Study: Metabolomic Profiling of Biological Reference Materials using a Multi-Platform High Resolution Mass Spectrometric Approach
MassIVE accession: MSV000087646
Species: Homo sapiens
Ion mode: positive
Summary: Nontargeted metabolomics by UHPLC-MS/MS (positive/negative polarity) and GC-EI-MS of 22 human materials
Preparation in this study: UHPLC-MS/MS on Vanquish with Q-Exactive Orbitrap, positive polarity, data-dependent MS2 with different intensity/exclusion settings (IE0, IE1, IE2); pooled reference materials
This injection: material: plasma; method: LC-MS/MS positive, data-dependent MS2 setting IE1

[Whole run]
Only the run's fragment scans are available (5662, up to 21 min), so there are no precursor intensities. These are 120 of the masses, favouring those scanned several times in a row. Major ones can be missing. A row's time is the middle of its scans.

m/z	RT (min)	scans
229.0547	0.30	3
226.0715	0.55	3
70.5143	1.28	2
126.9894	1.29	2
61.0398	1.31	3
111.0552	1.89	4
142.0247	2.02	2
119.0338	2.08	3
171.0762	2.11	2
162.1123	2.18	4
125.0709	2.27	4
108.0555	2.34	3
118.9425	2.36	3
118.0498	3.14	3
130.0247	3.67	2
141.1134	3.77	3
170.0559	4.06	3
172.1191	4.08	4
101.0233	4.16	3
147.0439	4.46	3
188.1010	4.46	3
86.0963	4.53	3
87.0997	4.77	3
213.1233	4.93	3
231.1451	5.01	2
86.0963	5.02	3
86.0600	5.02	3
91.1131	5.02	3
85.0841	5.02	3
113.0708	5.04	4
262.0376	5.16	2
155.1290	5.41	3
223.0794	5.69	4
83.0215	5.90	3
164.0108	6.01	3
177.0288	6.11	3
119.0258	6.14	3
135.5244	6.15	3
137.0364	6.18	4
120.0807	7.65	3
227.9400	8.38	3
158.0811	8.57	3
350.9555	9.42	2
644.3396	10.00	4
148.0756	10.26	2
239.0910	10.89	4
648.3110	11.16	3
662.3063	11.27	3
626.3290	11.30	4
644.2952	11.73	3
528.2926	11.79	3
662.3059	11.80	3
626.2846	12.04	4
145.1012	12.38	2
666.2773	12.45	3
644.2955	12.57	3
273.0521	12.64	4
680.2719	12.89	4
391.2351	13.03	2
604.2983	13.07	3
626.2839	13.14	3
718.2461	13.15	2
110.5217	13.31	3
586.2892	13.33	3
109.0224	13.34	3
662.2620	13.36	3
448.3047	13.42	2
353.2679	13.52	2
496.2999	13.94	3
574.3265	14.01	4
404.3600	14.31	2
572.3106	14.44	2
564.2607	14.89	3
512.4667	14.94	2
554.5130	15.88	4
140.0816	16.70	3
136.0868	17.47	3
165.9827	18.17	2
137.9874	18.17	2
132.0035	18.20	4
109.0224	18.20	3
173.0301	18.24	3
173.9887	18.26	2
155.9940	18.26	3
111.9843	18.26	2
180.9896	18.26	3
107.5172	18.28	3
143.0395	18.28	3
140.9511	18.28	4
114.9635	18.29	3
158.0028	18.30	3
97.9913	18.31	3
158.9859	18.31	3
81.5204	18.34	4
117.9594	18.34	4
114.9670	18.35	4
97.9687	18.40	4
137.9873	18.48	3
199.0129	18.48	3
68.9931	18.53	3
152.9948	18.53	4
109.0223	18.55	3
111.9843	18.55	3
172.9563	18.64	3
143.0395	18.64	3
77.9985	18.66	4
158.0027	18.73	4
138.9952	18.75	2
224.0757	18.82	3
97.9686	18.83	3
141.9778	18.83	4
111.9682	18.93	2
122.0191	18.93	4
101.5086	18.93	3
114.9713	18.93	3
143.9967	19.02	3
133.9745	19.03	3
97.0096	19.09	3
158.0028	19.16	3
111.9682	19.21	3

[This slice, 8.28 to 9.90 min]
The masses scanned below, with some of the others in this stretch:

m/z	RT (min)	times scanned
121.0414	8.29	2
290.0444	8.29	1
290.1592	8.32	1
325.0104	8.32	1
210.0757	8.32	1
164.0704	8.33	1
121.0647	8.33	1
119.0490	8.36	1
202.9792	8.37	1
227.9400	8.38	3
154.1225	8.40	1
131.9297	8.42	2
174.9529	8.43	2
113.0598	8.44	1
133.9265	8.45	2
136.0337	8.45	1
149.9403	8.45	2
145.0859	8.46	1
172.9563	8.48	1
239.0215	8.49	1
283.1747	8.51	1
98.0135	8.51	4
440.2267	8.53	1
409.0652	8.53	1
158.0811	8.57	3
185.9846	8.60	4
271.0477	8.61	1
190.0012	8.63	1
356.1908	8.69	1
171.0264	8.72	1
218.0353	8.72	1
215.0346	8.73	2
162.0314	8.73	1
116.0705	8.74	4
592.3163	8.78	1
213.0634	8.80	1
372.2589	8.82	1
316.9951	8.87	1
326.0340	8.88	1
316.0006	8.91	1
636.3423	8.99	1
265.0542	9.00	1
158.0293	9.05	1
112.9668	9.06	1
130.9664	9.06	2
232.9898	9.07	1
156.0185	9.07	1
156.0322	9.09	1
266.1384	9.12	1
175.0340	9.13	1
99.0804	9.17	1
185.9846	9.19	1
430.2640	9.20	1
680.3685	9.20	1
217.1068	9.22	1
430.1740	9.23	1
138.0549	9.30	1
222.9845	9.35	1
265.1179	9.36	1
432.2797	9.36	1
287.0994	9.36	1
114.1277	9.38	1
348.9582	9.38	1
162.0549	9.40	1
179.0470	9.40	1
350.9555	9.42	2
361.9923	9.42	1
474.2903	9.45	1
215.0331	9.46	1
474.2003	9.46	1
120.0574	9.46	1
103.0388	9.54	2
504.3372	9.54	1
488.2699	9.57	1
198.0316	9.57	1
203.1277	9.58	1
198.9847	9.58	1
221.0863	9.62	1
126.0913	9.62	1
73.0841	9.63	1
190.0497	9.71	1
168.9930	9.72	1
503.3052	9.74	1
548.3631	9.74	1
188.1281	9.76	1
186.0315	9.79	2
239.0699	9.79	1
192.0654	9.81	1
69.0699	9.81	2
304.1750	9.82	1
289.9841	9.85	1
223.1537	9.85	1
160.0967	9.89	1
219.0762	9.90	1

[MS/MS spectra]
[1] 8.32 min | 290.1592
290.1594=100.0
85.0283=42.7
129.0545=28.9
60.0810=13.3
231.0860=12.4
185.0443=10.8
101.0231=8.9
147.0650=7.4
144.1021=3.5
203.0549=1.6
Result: Lipid: CAR 6:1;O2 (C13H23NO6, [M+H]+).
Annotated peaks: 60.0810: C3H10N+; 85.0283: C4H5O2+; 101.0231: C4H5O3+; 129.0545: C6H9O3+; 144.1021: C7H14NO2+; 147.0650: C6H11O4+; 231.0860: C10H15O6+ loss of C3H9N; 290.1594: C13H24NO6+ (precursor)

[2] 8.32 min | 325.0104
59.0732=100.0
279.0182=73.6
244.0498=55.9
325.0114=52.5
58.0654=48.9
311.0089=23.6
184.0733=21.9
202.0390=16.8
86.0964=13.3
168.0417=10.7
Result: Low-mass fragments fit 86.0964 C5H12N+, 58.0654 C3H8N+.

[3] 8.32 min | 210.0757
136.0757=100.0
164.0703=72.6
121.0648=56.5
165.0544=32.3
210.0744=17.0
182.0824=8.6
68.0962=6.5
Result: [M+H]+ of C10H11NO4; best candidate, uncertain: N-Formyl-tyrosine, O=CNC(Cc1ccc(O)cc1)C(=O)O. Confidence 0.67. Class: Carboxylic acids and derivatives.
Structure candidates for C10H11NO4 [M+H]+, most likely first: N-Formyl-tyrosine, O=CNC(Cc1ccc(O)cc1)C(=O)O, p=67%; [5-(2-formamidoethyl)-2-hydroxyphenyl] formate, O=CNCCc1ccc(O)c(OC=O)c1, p=4%; something else, p=29%
Annotated peaks: 121.0648: C8H9O+ loss of C2H3NO3; 136.0757: C8H10NO+ loss of C2H2O3; 164.0703: C9H10NO2+ loss of CH2O2; 165.0544: C9H9O3+ loss of CH3NO; 210.0744: C10H12NO4+ (precursor)

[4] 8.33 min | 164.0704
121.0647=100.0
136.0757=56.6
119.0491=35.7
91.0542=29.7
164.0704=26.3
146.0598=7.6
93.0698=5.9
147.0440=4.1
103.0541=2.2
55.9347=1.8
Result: Composition C9H10NO2+; not identified further. May be an in-source fragment. Confidence 1.00.
Annotated peaks: 91.0542: C7H7+ loss of C2H3NO2; 93.0698: C7H9+ loss of C2HNO2; 119.0491: C8H7O+ loss of CH3NO; 121.0647: C8H9O+ loss of HNCO; 136.0757: C8H10NO+ loss of CO; 146.0598: C9H8NO+ loss of H2O; 147.0440: C9H7O2+ loss of NH3; 164.0704: C9H10NO2+ (precursor)

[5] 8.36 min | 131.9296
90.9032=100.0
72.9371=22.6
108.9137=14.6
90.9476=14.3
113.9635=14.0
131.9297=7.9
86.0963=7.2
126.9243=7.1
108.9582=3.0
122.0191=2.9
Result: Reads as inorganic or metal-containing ion. Confidence 0.80.

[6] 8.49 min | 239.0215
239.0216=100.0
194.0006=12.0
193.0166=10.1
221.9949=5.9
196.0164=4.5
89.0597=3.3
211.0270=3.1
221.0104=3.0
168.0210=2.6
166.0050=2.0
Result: Ion C10H8ClN2O3+, likely [M+H]+ of C10H7ClN2O3; structure open. Confidence 0.78.
Annotated peaks: 166.0050: C8H5ClNO+ loss of C2H3NO2; 168.0210: C8H7ClNO+ loss of C2HNO2; 193.0166: C9H6ClN2O+ loss of CH2O2; 194.0006: C9H5ClNO2+ loss of CH3NO; 196.0164: C9H7ClNO2+ loss of HNCO; 211.0270: C9H8ClN2O2+ loss of CO; 221.0104: C10H6ClN2O2+ loss of H2O; 221.9949: C10H5ClNO3+ loss of NH3; 239.0216: C10H8ClN2O3+ (precursor)

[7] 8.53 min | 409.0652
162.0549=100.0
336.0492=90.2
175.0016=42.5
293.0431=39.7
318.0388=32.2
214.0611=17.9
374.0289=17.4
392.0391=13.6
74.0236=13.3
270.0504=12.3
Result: Formula candidates: C12H17N4O10S+ 0.69. If right, neutral C12H16N4O10S, [M+H]+. If C12H17N4O10S+: assigned ions: 392.0391 C12H14N3O10S+, 374.0289 C12H12N3O9S+, 336.0492 C10H14N3O8S+, 318.0388 C10H12N3O7S+, 293.0431 C9H13N2O7S+, 214.0611 C11H8N3O2+, 162.0549 C9H8NO2+, 74.0236 C2H4NO2+. Neutral losses: NH3 to 392.0391, H2O + NH3 to 374.0289.

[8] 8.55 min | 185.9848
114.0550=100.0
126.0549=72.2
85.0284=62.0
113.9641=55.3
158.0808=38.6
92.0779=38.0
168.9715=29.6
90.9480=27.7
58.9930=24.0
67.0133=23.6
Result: Not annotated.

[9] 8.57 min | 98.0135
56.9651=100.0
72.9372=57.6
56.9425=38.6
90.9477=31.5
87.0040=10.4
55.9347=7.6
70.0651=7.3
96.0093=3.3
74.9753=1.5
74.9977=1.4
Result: Reads as inorganic or metal-containing ion. Confidence 0.80.

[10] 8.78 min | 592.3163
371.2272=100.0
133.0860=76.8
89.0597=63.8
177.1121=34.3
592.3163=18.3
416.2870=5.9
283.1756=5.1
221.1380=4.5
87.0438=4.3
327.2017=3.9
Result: Ion formula probably C24H50NO15+. Confidence 0.64.
Annotated peaks: 87.0438: C4H7O2+; 89.0597: C4H9O2+; 133.0860: C6H13O3+; 177.1121: C8H17O4+; 221.1380: C10H21O5+; 283.1756: C12H27O7+; 371.2272: C16H35O9+; 592.3163: C24H50NO15+ (precursor)

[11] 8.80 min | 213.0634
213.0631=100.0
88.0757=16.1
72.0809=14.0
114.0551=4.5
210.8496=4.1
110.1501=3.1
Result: Ion formula probably C10H10N2NaO2+. This ion alone may not settle the call.

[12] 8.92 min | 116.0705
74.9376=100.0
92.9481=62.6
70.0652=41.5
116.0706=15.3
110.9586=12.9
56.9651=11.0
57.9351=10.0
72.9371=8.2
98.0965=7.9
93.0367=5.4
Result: Composition C5H10NO2+; not identified further. Much of the strong signal is not assigned to this ion.

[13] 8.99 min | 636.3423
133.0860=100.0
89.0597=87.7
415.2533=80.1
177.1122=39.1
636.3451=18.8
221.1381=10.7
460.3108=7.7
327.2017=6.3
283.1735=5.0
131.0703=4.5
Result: Low-mass fragments fit 133.0860 C6H13O3+, 89.0597 C4H9O2+. Possible markers: 133.0860 (polyethylene glycol unit), 89.0597 (polyethylene glycol unit).

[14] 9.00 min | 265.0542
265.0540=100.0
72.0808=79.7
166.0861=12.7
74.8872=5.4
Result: Composition C8H10N4NaO5+; not identified further. This ion alone may not settle the call.

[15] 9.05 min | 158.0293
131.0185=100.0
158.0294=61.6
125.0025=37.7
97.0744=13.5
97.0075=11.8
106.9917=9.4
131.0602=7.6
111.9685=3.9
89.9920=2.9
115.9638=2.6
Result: Neutral losses: HCN to 131.0185.

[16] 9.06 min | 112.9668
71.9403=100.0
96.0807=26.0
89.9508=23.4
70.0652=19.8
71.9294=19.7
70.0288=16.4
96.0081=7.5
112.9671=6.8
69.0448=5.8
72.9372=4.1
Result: Unknown.

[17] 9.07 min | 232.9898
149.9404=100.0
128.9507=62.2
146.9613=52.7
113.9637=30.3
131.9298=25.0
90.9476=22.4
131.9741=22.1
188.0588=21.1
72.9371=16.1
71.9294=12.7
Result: Reads as inorganic or metal-containing ion. Confidence 0.80.

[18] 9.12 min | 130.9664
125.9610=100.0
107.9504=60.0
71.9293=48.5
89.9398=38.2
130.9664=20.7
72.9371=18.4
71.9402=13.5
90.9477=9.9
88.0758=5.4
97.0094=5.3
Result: Reads as inorganic or metal-containing ion. Confidence 0.80.

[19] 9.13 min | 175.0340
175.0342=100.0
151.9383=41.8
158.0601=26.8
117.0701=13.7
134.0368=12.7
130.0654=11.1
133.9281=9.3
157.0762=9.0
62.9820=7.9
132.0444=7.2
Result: Reads as inorganic or metal-containing ion. This scan alone may not settle the call. Confidence 0.78.

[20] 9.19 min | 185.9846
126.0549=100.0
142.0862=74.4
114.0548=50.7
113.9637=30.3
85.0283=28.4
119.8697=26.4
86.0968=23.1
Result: Unassigned.

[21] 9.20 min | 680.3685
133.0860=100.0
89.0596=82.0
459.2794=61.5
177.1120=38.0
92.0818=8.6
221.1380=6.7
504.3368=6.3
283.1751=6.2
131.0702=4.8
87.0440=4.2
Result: Low-mass fragments fit 133.0860 C6H13O3+, 89.0596 C4H9O2+. Possible markers: 133.0860 (polyethylene glycol unit), 89.0596 (polyethylene glycol unit).

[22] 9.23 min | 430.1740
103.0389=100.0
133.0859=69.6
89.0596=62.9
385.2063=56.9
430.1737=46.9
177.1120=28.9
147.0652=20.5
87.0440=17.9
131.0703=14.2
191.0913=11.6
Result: Formula candidates: C16H32NO10S+ 0.84. If C16H32NO10S+: fragments: 191.0913 C8H15O5+, 177.1120 C8H17O4+, 147.0652 C6H11O4+, 133.0859 C6H13O3+, 131.0703 C6H11O3+, 103.0389 C4H7O3+, 89.0596 C4H9O2+, 87.0440 C4H7O2+.

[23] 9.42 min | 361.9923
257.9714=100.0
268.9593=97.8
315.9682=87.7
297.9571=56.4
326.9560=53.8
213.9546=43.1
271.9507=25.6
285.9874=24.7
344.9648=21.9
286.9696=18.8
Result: Reads as inorganic or metal-containing ion. Confidence 0.80.

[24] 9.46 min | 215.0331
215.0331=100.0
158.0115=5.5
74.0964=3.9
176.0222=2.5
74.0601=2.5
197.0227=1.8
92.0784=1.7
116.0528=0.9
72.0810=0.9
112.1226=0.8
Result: [M+H]+ of C7H7ClN4O2; best candidate, uncertain: 8-chlorotheophylline, Cn1c(=O)c2[nH]c(Cl)nc2n(C)c1=O.

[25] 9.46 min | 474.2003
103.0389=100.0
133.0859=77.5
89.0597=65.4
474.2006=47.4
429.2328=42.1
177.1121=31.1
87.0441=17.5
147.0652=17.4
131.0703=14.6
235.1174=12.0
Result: Low-mass fragments fit 147.0652 C6H11O4+, 133.0859 C6H13O3+, 131.0703 C6H11O3+, 103.0389 C4H7O3+, 89.0597 C4H9O2+, 87.0441 C4H7O2+. Possible markers: 133.0859 (polyethylene glycol unit), 89.0597 (polyethylene glycol unit).

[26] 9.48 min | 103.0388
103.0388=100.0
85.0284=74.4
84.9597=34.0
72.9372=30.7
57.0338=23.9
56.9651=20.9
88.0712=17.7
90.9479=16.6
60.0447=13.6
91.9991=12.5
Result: Composition C4H7O3+; not identified further. May be an in-source fragment.

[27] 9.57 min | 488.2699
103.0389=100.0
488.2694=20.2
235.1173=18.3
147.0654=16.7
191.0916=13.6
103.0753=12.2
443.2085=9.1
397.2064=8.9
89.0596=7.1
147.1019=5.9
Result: Ion C20H42NO12+, likely [M+NH4]+ of C20H38O12; structure open. Confidence 0.89. Class: Carboxylic acids and derivatives.
Structure candidates for C20H38O12 [M+NH4]+, most likely first: CCOC(=O)COCCOCCOCCOCCOCCOCCOCCOCC(=O)O (in silico), p=15%; COC(=O)CCOCCOCCOCCOCCOCCOCCOCCOCC(=O)O, p=13%; COC(=O)COCCOCCOCCOCCOCCOCCOCCOCC(=O)OC, p=4%; CC(=O)OCCOCCOCCOCCOCCOCCOCCOCCOCC(=O)O, p=3%; something else, p=65%
Annotated peaks: 89.0596: C4H9O2+; 103.0389: C4H7O3+; 103.0753: C5H11O2+; 147.0654: C6H11O4+; 147.1019: C7H15O3+; 191.0916: C8H15O5+; 235.1173: C10H19O6+; 397.2064: C17H33O10+ loss of C3H9NO2; 488.2694: C20H42NO12+ (precursor)

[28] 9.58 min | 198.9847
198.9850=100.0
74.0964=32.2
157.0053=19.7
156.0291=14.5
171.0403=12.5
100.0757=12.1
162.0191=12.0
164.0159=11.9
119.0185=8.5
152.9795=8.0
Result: Likely calcium adduct ion: CaC5H7N2O2S+. Confidence 0.63.

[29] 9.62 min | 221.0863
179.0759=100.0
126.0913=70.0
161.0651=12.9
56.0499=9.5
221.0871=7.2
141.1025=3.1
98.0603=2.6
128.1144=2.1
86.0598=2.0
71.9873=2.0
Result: Composition C9H16ClN2O2+; not identified further. The selected precursor is its M+2 isotope peak.

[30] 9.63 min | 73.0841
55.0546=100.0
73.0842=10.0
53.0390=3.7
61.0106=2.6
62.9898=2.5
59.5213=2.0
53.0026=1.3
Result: Composition C4H10N+; not identified further. The selected precursor is its M+1 isotope peak. Confidence 0.98.

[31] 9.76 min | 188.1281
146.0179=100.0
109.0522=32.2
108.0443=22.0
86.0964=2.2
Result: Ion formula probably C9H18NO3+.

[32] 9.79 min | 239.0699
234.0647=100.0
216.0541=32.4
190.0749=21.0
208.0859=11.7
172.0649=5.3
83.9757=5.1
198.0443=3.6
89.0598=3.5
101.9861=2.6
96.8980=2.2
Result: Likely calcium adduct ion: CaC9H15N2O3+. Confidence 0.78.

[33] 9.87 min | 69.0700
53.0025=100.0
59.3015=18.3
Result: Ion formula probably C5H9+. This scan alone may not settle the call.

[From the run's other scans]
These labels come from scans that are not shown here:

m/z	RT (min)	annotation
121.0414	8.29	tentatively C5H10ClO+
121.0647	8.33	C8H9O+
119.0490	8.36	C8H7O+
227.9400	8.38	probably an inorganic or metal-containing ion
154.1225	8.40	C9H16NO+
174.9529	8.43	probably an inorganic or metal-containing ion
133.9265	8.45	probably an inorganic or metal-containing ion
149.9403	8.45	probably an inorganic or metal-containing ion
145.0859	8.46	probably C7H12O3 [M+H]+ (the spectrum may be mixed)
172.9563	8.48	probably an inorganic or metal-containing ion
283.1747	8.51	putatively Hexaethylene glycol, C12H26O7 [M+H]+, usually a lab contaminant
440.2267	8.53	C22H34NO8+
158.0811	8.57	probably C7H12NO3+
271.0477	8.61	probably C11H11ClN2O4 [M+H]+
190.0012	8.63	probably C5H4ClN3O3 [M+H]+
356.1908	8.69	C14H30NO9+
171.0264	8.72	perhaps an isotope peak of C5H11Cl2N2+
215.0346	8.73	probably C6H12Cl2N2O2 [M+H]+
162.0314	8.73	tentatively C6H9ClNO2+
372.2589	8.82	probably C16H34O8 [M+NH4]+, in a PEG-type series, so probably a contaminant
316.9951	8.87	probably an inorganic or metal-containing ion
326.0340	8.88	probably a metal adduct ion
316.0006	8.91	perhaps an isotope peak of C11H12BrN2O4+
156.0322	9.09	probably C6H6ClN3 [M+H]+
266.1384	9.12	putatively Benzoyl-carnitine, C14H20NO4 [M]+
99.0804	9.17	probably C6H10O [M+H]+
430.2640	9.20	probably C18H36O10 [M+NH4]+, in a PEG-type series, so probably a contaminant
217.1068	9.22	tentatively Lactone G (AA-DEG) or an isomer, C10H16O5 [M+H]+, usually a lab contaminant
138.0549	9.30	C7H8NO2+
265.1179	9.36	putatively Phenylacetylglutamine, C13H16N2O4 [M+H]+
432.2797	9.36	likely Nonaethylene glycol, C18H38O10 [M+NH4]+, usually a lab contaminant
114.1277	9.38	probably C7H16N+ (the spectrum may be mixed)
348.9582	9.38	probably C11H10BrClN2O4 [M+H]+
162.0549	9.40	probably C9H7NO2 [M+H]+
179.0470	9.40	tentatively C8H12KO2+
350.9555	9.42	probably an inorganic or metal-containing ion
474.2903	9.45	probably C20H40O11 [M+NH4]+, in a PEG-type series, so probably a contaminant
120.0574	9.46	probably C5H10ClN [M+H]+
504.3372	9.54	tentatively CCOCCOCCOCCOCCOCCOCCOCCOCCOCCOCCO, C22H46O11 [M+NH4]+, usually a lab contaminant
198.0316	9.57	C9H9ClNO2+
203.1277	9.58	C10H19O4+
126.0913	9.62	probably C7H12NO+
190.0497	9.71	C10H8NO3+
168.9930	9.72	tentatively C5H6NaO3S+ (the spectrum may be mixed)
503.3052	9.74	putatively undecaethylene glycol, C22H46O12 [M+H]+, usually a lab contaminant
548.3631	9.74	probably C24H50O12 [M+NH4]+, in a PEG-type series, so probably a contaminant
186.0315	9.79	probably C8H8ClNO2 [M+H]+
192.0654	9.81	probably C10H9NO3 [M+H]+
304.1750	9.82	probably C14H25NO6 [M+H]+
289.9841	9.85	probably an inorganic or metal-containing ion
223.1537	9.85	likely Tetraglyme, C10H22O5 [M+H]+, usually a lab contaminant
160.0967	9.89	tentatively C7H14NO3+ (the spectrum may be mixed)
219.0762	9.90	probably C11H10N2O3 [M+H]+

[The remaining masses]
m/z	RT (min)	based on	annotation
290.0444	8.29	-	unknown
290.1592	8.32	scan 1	CAR 6:1;O2, C13H23NO6 [M+H]+
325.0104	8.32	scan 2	unknown
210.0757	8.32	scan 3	tentatively N-Formyl-tyrosine, C10H11NO4 [M+H]+
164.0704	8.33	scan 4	C9H10NO2+
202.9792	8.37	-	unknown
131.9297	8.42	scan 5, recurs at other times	probably an inorganic or metal-containing ion (perhaps background, or a peak's tail)
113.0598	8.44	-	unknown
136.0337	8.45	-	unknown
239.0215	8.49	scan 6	probably C10H7ClN2O3 [M+H]+
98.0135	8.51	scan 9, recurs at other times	probably an inorganic or metal-containing ion (perhaps background, or a peak's tail)
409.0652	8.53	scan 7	unknown
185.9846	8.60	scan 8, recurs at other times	unknown (perhaps background, or a peak's tail)
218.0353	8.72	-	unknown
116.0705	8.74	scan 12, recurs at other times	probably C5H10NO2+ (the spectrum may be mixed) (perhaps background, or a peak's tail)
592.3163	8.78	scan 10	tentatively C24H50NO15+
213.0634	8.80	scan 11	tentatively C10H10N2NaO2+
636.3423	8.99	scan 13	unknown
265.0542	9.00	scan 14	probably C8H10N4NaO5+
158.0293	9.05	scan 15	unknown
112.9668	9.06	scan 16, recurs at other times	unknown (perhaps background, or a peak's tail)
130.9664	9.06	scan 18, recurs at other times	probably an inorganic or metal-containing ion (perhaps background, or a peak's tail)
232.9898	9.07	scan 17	probably an inorganic or metal-containing ion
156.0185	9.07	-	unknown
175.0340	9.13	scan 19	probably an inorganic or metal-containing ion
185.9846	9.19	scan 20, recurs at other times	unknown (perhaps background, or a peak's tail)
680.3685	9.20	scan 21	unknown
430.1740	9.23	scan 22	unknown
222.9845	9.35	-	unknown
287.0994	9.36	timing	probably [M+Na]+ of the molecule that gives 265.1179 (putatively Phenylacetylglutamine)
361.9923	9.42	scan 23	probably an inorganic or metal-containing ion
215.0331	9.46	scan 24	tentatively 8-chlorotheophylline, C7H7ClN4O2 [M+H]+
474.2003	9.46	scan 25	unknown
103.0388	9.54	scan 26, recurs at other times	probably C4H7O3+ (perhaps background, or a peak's tail)
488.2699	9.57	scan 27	probably C20H38O12 [M+NH4]+
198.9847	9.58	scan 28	probably a calcium adduct ion
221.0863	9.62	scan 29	perhaps an isotope peak of C9H16ClN2O2+
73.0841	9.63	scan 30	perhaps an isotope peak of C4H10N+
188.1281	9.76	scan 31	tentatively C9H18NO3+
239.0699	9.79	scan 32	probably a calcium adduct ion
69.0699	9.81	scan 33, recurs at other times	tentatively C5H9+ (perhaps background, or a peak's tail)

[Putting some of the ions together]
- At 9.36 min, 2 masses probably come from one molecule, putatively Phenylacetylglutamine (C13H16N2O4): 265.1179 [M+H]+ and 287.0994 [M+Na]+.